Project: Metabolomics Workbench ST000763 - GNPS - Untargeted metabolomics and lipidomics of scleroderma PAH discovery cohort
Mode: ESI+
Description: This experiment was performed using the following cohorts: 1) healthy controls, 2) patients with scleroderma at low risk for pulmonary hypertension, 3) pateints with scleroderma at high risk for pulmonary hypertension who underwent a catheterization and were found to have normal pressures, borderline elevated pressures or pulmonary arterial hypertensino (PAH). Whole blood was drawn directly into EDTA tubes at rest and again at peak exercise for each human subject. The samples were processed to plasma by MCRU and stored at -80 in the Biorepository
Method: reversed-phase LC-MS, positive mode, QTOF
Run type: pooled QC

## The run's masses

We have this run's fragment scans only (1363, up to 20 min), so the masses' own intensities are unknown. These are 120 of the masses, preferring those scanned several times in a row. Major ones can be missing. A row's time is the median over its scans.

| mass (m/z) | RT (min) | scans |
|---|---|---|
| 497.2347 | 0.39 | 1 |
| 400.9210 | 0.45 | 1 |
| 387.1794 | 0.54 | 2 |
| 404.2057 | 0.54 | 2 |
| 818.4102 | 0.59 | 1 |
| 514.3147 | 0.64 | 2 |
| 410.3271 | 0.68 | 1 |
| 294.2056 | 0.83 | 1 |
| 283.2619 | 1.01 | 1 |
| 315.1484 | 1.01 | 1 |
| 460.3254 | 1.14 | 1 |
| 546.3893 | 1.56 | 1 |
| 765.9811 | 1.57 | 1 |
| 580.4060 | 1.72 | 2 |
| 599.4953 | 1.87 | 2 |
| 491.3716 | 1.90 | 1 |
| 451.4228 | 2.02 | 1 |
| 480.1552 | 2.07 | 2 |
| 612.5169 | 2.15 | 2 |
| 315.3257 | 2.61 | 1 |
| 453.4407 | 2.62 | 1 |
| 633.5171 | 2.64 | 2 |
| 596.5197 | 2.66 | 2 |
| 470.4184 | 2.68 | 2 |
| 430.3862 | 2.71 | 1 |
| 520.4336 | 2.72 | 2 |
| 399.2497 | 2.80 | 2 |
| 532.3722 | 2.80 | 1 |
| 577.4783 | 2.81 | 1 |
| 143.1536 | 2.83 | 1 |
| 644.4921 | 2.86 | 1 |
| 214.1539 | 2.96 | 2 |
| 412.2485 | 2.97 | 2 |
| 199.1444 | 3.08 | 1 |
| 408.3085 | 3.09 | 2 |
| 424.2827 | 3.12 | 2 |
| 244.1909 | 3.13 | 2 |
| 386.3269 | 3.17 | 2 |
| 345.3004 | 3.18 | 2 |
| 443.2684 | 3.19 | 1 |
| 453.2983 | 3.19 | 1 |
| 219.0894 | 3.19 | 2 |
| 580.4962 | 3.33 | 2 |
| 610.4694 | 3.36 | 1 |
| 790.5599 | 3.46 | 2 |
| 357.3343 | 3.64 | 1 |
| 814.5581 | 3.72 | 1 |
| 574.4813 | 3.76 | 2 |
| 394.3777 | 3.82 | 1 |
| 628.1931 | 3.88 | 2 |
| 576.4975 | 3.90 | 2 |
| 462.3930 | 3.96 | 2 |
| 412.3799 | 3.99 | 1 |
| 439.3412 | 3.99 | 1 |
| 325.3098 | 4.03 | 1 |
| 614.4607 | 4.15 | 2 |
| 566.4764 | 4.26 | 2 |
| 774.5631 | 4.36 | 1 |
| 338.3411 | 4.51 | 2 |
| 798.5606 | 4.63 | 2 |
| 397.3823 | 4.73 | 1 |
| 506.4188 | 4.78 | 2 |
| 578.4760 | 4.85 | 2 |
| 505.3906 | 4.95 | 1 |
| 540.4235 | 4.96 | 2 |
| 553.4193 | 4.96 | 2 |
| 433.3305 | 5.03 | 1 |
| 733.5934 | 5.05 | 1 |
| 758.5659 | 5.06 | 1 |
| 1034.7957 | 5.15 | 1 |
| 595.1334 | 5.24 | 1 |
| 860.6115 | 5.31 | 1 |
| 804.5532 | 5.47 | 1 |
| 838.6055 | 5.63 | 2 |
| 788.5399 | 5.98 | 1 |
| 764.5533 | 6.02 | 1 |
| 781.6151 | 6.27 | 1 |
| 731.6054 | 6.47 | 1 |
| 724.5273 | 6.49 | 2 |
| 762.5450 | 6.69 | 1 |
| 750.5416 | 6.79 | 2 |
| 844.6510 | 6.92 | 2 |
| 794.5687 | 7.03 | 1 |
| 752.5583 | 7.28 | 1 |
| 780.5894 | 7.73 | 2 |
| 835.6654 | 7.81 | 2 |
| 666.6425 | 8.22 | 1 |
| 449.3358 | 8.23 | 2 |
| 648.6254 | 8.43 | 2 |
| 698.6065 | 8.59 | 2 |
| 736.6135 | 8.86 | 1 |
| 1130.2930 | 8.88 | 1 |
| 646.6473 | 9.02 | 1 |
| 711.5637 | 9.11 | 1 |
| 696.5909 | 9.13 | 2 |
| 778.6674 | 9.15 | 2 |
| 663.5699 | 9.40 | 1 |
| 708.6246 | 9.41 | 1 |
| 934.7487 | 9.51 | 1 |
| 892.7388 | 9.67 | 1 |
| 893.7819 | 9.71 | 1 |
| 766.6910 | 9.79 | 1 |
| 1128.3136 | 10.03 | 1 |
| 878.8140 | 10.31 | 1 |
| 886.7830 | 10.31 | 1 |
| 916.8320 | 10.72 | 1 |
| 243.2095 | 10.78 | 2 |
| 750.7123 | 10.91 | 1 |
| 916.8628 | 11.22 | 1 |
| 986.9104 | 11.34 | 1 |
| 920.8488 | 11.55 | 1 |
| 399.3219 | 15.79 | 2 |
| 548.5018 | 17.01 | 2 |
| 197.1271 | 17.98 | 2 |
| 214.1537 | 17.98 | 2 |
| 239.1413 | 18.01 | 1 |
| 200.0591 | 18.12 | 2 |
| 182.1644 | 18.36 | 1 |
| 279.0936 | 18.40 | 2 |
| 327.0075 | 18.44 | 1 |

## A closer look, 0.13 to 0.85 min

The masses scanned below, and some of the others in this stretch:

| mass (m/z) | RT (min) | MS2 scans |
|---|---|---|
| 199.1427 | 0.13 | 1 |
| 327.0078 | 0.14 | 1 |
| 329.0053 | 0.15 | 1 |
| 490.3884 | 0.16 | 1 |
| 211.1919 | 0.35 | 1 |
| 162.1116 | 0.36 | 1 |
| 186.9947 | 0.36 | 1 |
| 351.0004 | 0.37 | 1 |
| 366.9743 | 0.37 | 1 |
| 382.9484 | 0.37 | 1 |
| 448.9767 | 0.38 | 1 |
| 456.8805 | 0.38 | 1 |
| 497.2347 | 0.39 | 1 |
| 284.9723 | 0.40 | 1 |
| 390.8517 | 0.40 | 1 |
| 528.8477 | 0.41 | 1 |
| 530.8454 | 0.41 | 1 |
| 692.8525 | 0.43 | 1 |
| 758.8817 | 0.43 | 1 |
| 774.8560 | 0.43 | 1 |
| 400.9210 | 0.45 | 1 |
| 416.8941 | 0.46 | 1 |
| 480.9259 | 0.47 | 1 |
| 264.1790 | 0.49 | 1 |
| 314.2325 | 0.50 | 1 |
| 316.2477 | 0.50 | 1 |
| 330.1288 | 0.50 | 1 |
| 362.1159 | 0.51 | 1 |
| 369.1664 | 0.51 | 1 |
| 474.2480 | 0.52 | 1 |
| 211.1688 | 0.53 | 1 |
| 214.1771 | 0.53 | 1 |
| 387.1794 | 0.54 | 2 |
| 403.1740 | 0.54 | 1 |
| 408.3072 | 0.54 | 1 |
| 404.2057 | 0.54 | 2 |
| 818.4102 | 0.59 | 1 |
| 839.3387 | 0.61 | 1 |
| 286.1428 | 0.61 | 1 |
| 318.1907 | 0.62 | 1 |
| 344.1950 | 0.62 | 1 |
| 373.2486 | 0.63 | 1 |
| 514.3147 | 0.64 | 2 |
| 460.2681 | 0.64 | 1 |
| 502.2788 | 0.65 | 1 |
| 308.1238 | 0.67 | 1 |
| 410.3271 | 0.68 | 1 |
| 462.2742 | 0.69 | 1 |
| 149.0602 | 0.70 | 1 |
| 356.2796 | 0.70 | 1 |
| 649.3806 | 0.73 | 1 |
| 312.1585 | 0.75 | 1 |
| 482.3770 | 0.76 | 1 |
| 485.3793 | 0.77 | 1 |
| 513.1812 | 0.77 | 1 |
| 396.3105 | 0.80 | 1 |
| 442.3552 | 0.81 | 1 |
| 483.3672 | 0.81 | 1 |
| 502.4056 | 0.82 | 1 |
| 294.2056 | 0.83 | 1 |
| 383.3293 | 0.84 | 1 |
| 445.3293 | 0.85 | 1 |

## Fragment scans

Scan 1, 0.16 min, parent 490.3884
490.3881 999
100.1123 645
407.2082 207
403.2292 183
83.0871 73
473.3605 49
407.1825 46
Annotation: Composition C30H52NO4+; not identified further.
Peak formulas, by exact mass:
  100.1123: C6H14N+
  473.3605: C30H49O4+
  490.3881: C30H52NO4+ (precursor)

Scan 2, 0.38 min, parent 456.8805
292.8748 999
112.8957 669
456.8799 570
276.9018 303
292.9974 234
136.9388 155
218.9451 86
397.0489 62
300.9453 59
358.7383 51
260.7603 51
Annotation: Reads as inorganic or metal-containing ion.

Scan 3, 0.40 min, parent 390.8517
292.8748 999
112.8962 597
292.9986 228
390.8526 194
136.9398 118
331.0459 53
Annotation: Reads as inorganic or metal-containing ion.

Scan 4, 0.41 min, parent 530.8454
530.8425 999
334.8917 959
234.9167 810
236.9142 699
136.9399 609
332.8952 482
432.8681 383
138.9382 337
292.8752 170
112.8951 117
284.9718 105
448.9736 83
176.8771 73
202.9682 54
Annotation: Reads as inorganic or metal-containing ion.

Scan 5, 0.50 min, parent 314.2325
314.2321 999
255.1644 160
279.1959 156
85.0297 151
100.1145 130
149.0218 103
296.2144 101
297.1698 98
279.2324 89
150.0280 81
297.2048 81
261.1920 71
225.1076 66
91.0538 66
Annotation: Composition C17H32NO4+; not identified further. This scan alone may not settle the call.

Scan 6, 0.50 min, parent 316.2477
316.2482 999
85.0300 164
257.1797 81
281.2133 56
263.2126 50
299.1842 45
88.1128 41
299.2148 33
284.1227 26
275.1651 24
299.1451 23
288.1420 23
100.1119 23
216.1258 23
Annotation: Composition C17H34NO4+; not identified further.

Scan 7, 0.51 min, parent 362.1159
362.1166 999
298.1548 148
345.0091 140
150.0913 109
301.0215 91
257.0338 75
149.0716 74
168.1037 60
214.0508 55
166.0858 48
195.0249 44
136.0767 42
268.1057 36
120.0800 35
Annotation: [M+H]+ of C17H19N3O4S, probably Omeprazole sulfone, COc1ccc2nc(S(=O)(=O)Cc3ncc(C)c(OC)c3C)[nH]c2c1. Likely class: Benzimidazoles.
Peak formulas, by exact mass:
  120.0800: C8H10N+
  136.0767: C8H10NO+ (*c1ncc(C)c(OC)c1C)
  149.0716: C8H9N2O+ (*c1nc2ccc(OC)cc2[nH]1)
  150.0913: C9H12NO+ (*Cc1ncc(C)c(OC)c1C)
  166.0858: C9H12NO2+
  214.0508: C12H8NO3+
  298.1548: C17H20N3O2+
  362.1166: C17H20N3O4S+ (precursor)
Candidates for C17H19N3O4S [M+H]+, with the chance of each:
  Omeprazole sulfone, COc1ccc2nc(S(=O)(=O)Cc3ncc(C)c(OC)c3C)[nH]c2c1 (0.84)
  other (0.16)

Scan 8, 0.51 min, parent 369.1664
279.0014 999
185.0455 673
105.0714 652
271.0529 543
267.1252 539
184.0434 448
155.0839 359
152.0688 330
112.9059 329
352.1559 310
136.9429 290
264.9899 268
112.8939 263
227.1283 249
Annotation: Not annotated.

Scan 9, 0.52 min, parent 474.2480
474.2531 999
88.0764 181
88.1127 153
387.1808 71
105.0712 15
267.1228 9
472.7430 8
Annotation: Likely formula C27H31N5O3 ([M+H]+, ion C27H32N5O3+).
Peak formulas, by exact mass:
  88.0764: C4H10NO+
  88.1127: C5H14N+
  267.1228: C15H15N4O+
  387.1808: C23H23N4O2+
  474.2531: C27H32N5O3+ (precursor)

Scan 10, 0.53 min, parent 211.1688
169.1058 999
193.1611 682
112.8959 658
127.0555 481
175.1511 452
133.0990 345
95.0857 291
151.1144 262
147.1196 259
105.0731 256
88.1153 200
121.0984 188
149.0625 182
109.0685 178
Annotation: Fragments with one fitting formula: 95.0857 C7H11+.

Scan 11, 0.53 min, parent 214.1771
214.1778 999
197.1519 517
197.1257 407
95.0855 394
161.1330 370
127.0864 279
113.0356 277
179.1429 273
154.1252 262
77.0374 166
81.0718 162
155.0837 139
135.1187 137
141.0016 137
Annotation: Precursor loses NH3 to 197.1519.

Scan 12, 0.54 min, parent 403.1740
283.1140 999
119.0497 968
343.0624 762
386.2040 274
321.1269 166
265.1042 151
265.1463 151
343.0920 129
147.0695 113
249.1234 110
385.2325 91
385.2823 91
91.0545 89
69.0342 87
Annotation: Fragments with one fitting formula: 91.0545 C7H7+, 69.0342 C4H5O+.

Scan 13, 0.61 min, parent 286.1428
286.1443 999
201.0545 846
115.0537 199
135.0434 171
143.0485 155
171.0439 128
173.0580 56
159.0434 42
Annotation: Piperine, C17H19NO3, [M+H]+, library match (level 2). SMILES O1COc2ccc(C=CC=CC(=O)N3CCCCC3)cc21. (Alkaloids and derivatives).
Peak formulas, by exact mass:
  115.0537: C9H7+
  135.0434: C8H7O2+
  143.0485: C10H7O+
  159.0434: C10H7O2+
  171.0439: C11H7O2+
  201.0545: C12H9O3+ (*C(=O)C=CC=Cc1ccc2c(c1)OCO2)
  286.1443: C17H20NO3+ (precursor)

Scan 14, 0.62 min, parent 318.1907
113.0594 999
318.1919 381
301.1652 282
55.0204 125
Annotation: Precursor loses NH3 to 301.1652. Candidate ion formulas, none certain: C15H28NO6+ 0.88. Assuming C15H28NO6+: assigned ions: 301.1652 C15H25O6+, 113.0594 C6H9O2+.

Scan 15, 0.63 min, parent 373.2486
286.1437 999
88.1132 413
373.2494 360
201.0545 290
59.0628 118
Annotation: Candidate ion formulas, none certain: C22H33N2O3+ 0.75. If right, neutral C22H32N2O3, [M+H]+. Assuming C22H33N2O3+: fragments: 286.1437 C17H20NO3+, 201.0545 C12H9O3+, 88.1132 C5H14N+.

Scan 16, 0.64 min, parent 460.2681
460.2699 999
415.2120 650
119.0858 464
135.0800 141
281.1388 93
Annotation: Ion formula probably C26H38NO6+.
Peak formulas, by exact mass:
  119.0858: C9H11+
  135.0800: C9H11O+
  281.1388: C15H21O5+
  415.2120: C24H31O6+
  460.2699: C26H38NO6+ (precursor)

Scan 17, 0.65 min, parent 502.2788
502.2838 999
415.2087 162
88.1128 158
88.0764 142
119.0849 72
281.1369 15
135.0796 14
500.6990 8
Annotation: Fragments with one fitting formula: 119.0849 C9H11+, 88.1128 C5H14N+, 88.0764 C4H10NO+. Candidate ion formulas, none certain: C26H41NNaO7+ 0.09.

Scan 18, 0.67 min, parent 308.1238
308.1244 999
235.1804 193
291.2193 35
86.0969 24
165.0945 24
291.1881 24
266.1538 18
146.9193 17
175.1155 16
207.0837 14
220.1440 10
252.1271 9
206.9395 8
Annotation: Appears at about the same time as scan 13, and together they fit one molecule, C17H19NO3, as [M+H]+ there and [M+Na]+ here. So this ion is probably C17H19NNaO3+.

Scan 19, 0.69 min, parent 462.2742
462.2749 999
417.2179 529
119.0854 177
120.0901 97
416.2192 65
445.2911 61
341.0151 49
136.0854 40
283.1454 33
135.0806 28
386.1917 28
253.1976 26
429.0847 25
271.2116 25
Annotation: Ion formula probably C28H36N3O3+. This scan alone may not settle the call.
Peak formulas, by exact mass:
  119.0854: C9H11+
  135.0806: C9H11O+
  283.1454: C17H19N2O2+
  417.2179: C26H29N2O3+
  462.2749: C28H36N3O3+ (precursor)

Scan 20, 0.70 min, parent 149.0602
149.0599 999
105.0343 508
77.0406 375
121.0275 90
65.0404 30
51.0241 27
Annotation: Ion formula probably C9H9O2+. Possibly formed in the source.
Peak formulas, by exact mass:
  105.0343: C7H5O+
  121.0275: C7H5O2+
  149.0599: C9H9O2+ (precursor)

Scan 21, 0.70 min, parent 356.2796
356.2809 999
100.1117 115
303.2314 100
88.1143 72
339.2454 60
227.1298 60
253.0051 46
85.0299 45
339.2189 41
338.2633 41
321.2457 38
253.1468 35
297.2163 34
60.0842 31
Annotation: Ion formula probably C20H38NO4+.

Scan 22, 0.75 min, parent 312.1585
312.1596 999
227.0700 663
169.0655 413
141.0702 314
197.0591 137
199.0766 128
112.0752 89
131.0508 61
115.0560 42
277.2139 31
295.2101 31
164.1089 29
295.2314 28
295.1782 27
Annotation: [M+H]+ of C19H21NO3; best candidate, uncertain: Piperettine, O=C(C=CC=CC=Cc1ccc2c(c1)OCO2)N1CCCCC1. Likely class: Benzodioxoles.
Peak formulas, by exact mass:
  112.0752: C6H10NO+
  141.0702: C11H9+
  169.0655: C12H9O+
  197.0591: C13H9O2+
  199.0766: C13H11O2+
  227.0700: C14H11O3+
  312.1596: C19H22NO3+ (precursor)
Candidates for C19H21NO3 [M+H]+, with the chance of each:
  Piperettine, O=C(C=CC=CC=Cc1ccc2c(c1)OCO2)N1CCCCC1 (0.70)
  other (0.30)

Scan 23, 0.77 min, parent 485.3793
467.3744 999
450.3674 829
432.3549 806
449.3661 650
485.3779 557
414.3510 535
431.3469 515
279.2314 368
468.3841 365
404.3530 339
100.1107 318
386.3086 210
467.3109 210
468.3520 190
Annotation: Precursor loses NH3 to 468.3520, 3 H2O to 431.3469.

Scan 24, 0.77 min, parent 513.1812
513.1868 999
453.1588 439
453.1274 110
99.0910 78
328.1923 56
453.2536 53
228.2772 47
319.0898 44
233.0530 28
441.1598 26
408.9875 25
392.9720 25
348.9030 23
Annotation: Precursor loses C2H4O2 to 453.1588. Fragments with one fitting formula: 99.0910 C5H11N2+.

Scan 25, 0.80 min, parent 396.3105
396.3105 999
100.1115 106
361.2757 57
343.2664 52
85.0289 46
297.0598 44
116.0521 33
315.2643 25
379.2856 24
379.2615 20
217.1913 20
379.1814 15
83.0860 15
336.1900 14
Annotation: Composition C23H42NO4+; not identified further.
Peak formulas, by exact mass:
  83.0860: C6H11+
  85.0289: C4H5O2+
  100.1115: C6H14N+
  361.2757: C23H37O3+
  379.2856: C23H39O4+
  396.3105: C23H42NO4+ (precursor)

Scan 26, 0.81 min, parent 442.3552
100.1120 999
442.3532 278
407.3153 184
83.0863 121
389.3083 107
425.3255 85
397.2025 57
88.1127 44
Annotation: Fragments with one fitting formula: 100.1120 C6H14N+, 83.0863 C6H11+.

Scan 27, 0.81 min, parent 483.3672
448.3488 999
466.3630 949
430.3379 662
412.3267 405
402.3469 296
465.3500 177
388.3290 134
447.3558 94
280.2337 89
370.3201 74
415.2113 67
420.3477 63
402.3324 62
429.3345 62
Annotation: Ion formula probably C28H51O6+. This ion alone may not settle the call.

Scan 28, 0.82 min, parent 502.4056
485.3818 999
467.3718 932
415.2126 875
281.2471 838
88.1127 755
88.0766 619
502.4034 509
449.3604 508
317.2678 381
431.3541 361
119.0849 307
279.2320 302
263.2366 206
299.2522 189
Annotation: Precursor loses NH3 to 485.3818, H2O + NH3 to 467.3718. Fragments with one fitting formula: 88.1127 C5H14N+, 88.0766 C4H10NO+.

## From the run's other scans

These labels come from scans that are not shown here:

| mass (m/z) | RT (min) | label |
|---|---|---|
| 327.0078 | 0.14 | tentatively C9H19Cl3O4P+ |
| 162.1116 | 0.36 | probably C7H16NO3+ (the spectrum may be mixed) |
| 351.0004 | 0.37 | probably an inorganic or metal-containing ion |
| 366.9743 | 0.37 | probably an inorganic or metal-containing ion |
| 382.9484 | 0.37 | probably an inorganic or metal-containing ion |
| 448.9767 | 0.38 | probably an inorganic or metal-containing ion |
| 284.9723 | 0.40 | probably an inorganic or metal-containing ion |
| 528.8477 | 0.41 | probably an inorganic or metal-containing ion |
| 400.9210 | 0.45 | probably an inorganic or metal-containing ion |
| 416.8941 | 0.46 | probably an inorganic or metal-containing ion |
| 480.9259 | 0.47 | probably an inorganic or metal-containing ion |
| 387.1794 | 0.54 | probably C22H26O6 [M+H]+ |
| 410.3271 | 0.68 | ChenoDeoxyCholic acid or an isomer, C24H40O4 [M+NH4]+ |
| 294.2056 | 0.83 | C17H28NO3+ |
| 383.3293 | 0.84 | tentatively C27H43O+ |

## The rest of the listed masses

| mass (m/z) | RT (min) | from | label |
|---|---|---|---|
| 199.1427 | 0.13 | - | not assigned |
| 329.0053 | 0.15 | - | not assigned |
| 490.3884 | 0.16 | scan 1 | C30H52NO4+ |
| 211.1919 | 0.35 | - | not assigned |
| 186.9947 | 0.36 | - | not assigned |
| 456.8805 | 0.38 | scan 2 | probably an inorganic or metal-containing ion |
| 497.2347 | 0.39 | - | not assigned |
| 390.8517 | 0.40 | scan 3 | probably an inorganic or metal-containing ion |
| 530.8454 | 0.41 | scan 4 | probably an inorganic or metal-containing ion |
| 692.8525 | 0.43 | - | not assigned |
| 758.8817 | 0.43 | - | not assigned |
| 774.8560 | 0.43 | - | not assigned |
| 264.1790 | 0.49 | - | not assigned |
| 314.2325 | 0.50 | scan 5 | probably C17H32NO4+ |
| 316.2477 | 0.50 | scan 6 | probably C17H34NO4+ |
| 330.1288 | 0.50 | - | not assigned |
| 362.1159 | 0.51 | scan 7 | likely Omeprazole sulfone, C17H19N3O4S [M+H]+ |
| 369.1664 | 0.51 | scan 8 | not assigned |
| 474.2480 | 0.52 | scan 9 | probably C27H31N5O3 [M+H]+ |
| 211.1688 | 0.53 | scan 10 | not assigned |
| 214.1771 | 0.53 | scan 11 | not assigned |
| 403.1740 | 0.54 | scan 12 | not assigned |
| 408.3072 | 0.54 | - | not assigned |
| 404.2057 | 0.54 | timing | probably [M+NH4]+ of the molecule that gives 387.1794 (C22H26O6) |
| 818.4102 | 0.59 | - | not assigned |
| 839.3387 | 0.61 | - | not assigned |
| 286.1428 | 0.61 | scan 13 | putatively Piperine, C17H19NO3 [M+H]+ |
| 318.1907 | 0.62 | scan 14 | not assigned |
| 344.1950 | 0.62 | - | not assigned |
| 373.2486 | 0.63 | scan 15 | not assigned |
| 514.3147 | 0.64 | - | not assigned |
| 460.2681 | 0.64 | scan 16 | tentatively C26H38NO6+ |
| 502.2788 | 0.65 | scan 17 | not assigned |
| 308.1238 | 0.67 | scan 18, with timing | probably [M+Na]+ of the molecule that gives 286.1428 (putatively Piperine) |
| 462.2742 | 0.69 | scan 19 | tentatively C28H36N3O3+ |
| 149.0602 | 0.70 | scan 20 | tentatively C9H9O2+ |
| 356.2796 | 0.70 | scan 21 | tentatively C20H38NO4+ |
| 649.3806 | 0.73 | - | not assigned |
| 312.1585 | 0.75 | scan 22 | tentatively Piperettine, C19H21NO3 [M+H]+ |
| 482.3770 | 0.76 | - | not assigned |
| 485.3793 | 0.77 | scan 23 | not assigned |
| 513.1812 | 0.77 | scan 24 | not assigned |
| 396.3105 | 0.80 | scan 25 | C23H42NO4+ |
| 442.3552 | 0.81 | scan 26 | not assigned |
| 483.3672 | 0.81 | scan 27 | tentatively C28H51O6+ |
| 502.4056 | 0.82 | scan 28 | not assigned |
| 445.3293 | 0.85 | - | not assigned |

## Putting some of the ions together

- At 0.54 min, 2 masses probably come from one molecule, C22H26O6: 387.1794 [M+H]+ and 404.2057 [M+NH4]+.
- At 0.61 min, 2 masses probably come from one molecule, putatively Piperine (C17H19NO3): 286.1428 [M+H]+ and 308.1238 [M+Na]+.